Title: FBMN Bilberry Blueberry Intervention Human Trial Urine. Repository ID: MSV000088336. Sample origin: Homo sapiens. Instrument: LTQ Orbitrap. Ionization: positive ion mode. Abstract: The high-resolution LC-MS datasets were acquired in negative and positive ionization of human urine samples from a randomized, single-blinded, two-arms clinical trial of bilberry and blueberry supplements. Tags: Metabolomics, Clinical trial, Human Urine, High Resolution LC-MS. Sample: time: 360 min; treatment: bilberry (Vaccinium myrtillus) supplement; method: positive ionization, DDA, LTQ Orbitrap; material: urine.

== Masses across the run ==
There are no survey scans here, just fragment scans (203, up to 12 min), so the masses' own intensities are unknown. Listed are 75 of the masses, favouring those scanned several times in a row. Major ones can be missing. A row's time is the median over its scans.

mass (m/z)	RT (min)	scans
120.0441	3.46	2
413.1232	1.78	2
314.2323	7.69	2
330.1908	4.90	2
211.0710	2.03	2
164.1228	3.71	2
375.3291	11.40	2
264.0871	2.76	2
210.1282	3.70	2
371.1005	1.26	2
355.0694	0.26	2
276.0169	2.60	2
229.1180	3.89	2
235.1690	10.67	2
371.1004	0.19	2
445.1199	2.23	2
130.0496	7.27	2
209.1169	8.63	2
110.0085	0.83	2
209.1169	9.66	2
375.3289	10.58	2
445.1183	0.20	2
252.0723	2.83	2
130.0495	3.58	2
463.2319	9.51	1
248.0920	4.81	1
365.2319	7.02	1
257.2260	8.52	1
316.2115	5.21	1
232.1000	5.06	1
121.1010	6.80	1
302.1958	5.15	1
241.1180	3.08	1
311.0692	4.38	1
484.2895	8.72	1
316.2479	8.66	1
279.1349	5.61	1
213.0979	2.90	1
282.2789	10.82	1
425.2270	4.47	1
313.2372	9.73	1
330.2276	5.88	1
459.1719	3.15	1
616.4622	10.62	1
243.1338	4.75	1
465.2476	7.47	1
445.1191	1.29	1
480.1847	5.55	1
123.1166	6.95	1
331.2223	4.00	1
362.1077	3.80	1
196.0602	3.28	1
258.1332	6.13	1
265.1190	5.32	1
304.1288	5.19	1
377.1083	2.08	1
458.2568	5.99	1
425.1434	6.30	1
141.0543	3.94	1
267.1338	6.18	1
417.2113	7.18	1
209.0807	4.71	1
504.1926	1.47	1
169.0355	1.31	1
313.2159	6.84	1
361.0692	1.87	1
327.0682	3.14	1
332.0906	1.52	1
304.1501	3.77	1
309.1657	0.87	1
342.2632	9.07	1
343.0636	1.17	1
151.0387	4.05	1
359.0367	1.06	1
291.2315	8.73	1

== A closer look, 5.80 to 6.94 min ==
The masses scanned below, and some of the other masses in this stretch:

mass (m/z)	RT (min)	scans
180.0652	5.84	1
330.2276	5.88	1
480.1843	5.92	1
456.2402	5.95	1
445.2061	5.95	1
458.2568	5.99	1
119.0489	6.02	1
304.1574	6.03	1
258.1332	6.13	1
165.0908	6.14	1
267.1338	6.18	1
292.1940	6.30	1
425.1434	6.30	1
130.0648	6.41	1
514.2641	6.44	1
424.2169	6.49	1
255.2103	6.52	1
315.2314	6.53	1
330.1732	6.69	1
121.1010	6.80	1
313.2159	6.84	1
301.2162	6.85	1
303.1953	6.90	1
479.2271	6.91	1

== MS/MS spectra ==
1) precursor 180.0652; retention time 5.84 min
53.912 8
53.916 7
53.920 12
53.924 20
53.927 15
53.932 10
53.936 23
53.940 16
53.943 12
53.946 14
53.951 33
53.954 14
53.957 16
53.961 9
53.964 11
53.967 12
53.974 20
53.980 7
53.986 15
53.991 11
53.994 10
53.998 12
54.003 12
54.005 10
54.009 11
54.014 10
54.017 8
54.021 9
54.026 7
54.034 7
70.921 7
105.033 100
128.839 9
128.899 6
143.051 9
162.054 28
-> Tentatively Hippuric acid, O=C(O)CNC(=O)c1ccccc1 or a related isomer (C9H9NO3, [M+H]+). Much of the strong signal is not assigned to this ion.

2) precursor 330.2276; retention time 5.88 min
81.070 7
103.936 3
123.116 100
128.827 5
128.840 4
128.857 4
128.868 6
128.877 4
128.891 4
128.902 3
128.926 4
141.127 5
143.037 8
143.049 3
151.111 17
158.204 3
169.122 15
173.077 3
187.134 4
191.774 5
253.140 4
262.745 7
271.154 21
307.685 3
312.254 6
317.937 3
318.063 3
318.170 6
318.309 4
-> Composition C17H32NO5+; not identified further. A better scan would help confirm this.
Peaks: 81.070 = C6H9+; 123.116 = C9H15+; 141.127 = C9H17O+; 151.111 = C10H15O+; 169.122 = C10H17O2+; 271.154 = C14H23O5+ loss of C3H9N

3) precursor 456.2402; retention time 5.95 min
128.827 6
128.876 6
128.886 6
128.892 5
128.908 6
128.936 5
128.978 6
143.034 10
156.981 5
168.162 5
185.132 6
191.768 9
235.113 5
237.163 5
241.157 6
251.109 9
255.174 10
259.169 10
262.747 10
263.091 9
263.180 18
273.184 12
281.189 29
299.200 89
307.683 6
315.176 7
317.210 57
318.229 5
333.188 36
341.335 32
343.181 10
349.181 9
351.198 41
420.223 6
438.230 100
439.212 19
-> C23H38NO6S+; most likely C23H37NO6S as [M+H]+. No structure assigned.
Peaks: 156.981 = C2H5O6S+; 185.132 = C14H17+; 237.163 = C18H21+; 241.157 = C17H21O+; 251.109 = C14H19O2S+; 255.174 = C18H23O+; 259.169 = C17H23O2+; 263.091 = C14H15O5+; 263.180 = C20H23+; 273.184 = C18H25O2+; 281.189 = C20H25O+; 299.200 = C20H27O2+; 315.176 = C20H27OS+; 317.210 = C20H29O3+; 333.188 = C20H29O2S+; 343.181 = C17H29NO4S+•; 349.181 = C20H29O3S+; 351.198 = C20H31O3S+; 438.230 = C23H36NO5S+ loss of H2O

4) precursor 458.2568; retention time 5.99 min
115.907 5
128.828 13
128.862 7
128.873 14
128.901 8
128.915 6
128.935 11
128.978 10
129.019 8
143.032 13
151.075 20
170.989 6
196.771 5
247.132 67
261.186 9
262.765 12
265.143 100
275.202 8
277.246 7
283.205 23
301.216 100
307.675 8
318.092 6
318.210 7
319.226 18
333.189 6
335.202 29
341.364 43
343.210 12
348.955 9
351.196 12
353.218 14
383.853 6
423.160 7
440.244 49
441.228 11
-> Best ion formula, uncertain: C23H40NO6S+.
Peaks: 129.019 = C5H5O4+; 151.075 = C9H11O2+; 247.132 = C15H19O3+; 265.143 = C15H21O4+; 283.205 = C20H27O+; 301.216 = C20H29O2+; 319.226 = C20H31O3+; 335.202 = C20H31O2S+; 343.210 = C18H31O6+; 353.218 = C19H31NO5+•; 440.244 = C23H38NO5S+ loss of H2O; 441.228 = C23H37O6S+ loss of NH3
Chance of each structure for C23H39NO6S [M+H]+: eLTB3, CCCCCC=CCC(O)CC=CC=CC(SCC(N)C(=O)O)C(O)CCCC(=O)O (0.08); CCCCCC(O)C=CC1C(SCC(N)C(=O)O)CC(=O)C1CCCCCCC(=O)O (in silico) (0.05); something else (0.87)

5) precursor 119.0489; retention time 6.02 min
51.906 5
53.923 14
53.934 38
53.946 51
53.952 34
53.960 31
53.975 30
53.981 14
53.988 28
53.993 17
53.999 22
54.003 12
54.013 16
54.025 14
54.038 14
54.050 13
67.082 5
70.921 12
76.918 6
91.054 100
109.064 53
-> Composition C8H7O+; not identified further. A better scan would help confirm this. Much of the strong signal is not assigned to this ion.

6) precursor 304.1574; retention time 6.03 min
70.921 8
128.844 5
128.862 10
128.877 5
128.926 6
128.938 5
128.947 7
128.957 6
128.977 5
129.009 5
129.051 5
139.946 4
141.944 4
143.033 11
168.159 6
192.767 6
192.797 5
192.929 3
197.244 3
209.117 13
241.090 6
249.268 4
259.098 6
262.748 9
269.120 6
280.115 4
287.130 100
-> Best ion formula, uncertain: C14H26NO4S+.
Peaks: 209.117 = C12H17O3+; 269.120 = C14H21O3S+ loss of H2O + NH3; 287.130 = C14H23O4S+ loss of NH3

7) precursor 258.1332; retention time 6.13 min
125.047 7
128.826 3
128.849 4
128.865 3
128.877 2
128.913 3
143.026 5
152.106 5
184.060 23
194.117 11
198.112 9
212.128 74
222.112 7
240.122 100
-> C12H20NO5+; most likely C12H19NO5 as [M+H]+. No structure assigned. Likely class: Carboxylic acids and derivatives.
Peaks: 152.106 = C9H14NO+; 184.060 = C8H10NO4+ loss of C4H10O; 194.117 = C11H16NO2+ loss of CH2O2 + H2O; 198.112 = C10H16NO3+ loss of C2H4O2; 212.128 = C11H18NO3+ loss of CH2O2; 222.112 = C12H16NO3+ loss of 2 H2O; 240.122 = C12H18NO4+ loss of H2O

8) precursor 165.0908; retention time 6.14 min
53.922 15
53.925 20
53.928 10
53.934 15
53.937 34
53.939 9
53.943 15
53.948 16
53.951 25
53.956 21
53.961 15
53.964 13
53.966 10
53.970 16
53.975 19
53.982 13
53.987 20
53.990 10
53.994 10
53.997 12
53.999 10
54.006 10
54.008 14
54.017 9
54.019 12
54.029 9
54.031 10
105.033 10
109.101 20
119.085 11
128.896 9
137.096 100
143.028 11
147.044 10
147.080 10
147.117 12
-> C10H13O2+; most likely C10H12O2 as [M+H]+. No structure assigned. Much of the strong signal is not assigned to this ion.

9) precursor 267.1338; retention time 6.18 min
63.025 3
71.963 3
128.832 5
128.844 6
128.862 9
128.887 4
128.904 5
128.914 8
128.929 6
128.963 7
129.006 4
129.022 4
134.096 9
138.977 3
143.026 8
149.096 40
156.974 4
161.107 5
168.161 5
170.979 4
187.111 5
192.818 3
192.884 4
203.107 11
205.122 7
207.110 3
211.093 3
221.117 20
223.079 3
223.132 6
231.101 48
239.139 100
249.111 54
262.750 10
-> Best ion formula, uncertain: C13H19N2O4+. This ion alone may not settle the call.

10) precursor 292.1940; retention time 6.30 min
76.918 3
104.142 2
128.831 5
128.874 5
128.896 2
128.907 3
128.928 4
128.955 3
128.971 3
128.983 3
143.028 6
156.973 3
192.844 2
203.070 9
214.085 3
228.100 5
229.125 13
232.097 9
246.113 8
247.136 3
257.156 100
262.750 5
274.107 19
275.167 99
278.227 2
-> Best ion formula, uncertain: C14H30NO3S+. A better scan would help confirm this.
Peaks: 229.125 = C12H21O2S+; 257.156 = C14H25O2S+ loss of H2O + NH3; 275.167 = C14H27O3S+ loss of NH3

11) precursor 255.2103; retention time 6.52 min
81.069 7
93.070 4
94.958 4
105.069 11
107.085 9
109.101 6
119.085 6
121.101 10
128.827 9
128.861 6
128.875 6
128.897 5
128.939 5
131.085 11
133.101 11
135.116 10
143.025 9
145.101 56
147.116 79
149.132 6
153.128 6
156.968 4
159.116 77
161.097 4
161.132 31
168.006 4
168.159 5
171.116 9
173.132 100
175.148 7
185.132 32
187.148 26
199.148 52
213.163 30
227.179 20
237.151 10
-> Composition C19H27+; not identified further. Likely class: Steroids and steroid derivatives.
Peaks: 81.069 = C6H9+; 93.070 = C7H9+; 105.069 = C8H9+; 107.085 = C8H11+; 109.101 = C8H13+; 119.085 = C9H11+; 121.101 = C9H13+; 131.085 = C10H11+; 133.101 = C10H13+; 135.116 = C10H15+; 145.101 = C11H13+; 147.116 = C11H15+; 149.132 = C11H17+; 159.116 = C12H15+ loss of C7H12; 161.132 = C12H17+ loss of C7H10; 171.116 = C13H15+ loss of C6H12; 173.132 = C13H17+ loss of C6H10; 175.148 = C13H19+ loss of C6H8; 185.132 = C14H17+ loss of C5H10; 187.148 = C14H19+ loss of C5H8; 199.148 = C15H19+ loss of C4H8; 213.163 = C16H21+ loss of C3H6; 227.179 = C17H23+ loss of C2H4

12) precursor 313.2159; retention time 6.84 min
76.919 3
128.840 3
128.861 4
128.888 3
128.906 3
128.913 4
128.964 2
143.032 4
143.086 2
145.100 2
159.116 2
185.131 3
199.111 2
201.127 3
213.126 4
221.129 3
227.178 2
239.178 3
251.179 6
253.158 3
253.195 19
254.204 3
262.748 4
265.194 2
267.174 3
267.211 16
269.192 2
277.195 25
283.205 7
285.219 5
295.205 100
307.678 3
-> Composition C21H29O2+; not identified further.
Peaks: 251.179 = C19H23+ loss of C2H6O2; 253.195 = C19H25+ loss of C2H4O2; 267.211 = C20H27+ loss of CH2O2; 277.195 = C21H25+ loss of 2 H2O; 283.205 = C20H27O+ loss of CH2O; 295.205 = C21H27O+ loss of H2O

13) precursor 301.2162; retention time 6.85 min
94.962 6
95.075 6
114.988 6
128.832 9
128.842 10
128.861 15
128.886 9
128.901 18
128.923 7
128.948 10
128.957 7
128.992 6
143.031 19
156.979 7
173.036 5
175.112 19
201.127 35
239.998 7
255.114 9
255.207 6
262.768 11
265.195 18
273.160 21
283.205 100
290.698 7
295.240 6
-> C20H29O2+; most likely C20H28O2 as [M+H]+. No structure assigned. Likely class: Prenol lipids.
Peaks: 175.112 = C12H15O+; 201.127 = C14H17O+; 265.195 = C20H25+ loss of 2 H2O; 283.205 = C20H27O+ loss of H2O
Chance of each structure: Norgesterone, C=CC1(O)CCC2C3CCC4=C(CCC(=O)C4)C3CCC21C as [M+H]+ (0.50); C=CC1=CC(=O)C2C(CCC3C(C)(C)C(O)CC(O)C23C)C1C as [M+H-H2O]+ (0.04); Ineketone, C=CC1(C)C=C2C(=O)CC3(O)C(CCCC3(C)C)C2(C)C(O)C1 as [M+H-H2O]+ (0.03); something else (0.43)

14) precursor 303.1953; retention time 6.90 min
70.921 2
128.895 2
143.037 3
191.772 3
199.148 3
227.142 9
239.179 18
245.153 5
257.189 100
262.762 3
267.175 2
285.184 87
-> Composition C19H27O3+; not identified further.
Peaks: 227.142 = C16H19O+ loss of C3H8O2; 239.179 = C18H23+ loss of CH2O2 + H2O; 245.153 = C16H21O2+ loss of C3H6O; 257.189 = C18H25O+ loss of CH2O2; 285.184 = C19H25O2+ loss of H2O

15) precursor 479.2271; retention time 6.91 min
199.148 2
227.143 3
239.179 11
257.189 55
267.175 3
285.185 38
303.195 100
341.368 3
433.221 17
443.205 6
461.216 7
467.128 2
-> Composition C25H35O9+; not identified further.
Peaks: 239.179 = C18H23+; 257.189 = C18H25O+; 285.185 = C19H25O2+; 303.195 = C19H27O3+; 433.221 = C24H33O7+ loss of CH2O2; 443.205 = C25H31O7+ loss of 2 H2O; 461.216 = C25H33O8+ loss of H2O

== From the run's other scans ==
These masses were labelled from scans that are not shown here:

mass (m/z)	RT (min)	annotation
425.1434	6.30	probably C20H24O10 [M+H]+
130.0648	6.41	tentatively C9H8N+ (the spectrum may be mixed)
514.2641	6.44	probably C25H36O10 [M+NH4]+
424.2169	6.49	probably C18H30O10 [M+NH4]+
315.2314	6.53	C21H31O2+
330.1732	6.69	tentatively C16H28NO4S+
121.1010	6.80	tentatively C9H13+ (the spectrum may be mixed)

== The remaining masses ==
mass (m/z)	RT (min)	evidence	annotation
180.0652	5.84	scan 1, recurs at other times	tentatively Hippuric acid or an isomer, C9H9NO3 [M+H]+ (the spectrum may be mixed) (perhaps background, or a peak's tail)
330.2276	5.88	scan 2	probably C17H32NO5+
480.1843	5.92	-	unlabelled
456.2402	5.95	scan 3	probably C23H37NO6S [M+H]+
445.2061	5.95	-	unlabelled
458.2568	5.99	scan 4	tentatively C23H40NO6S+
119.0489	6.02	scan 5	probably C8H7O+ (the spectrum may be mixed)
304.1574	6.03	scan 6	tentatively C14H26NO4S+
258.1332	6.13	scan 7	probably C12H19NO5 [M+H]+
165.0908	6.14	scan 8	probably C10H12O2 [M+H]+ (the spectrum may be mixed)
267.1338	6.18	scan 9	tentatively C13H19N2O4+
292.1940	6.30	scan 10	tentatively C14H30NO3S+
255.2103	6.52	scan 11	C19H27+
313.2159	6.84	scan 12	C21H29O2+
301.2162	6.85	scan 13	probably C20H28O2 [M+H]+
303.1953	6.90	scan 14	C19H27O3+
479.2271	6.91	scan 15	C25H35O9+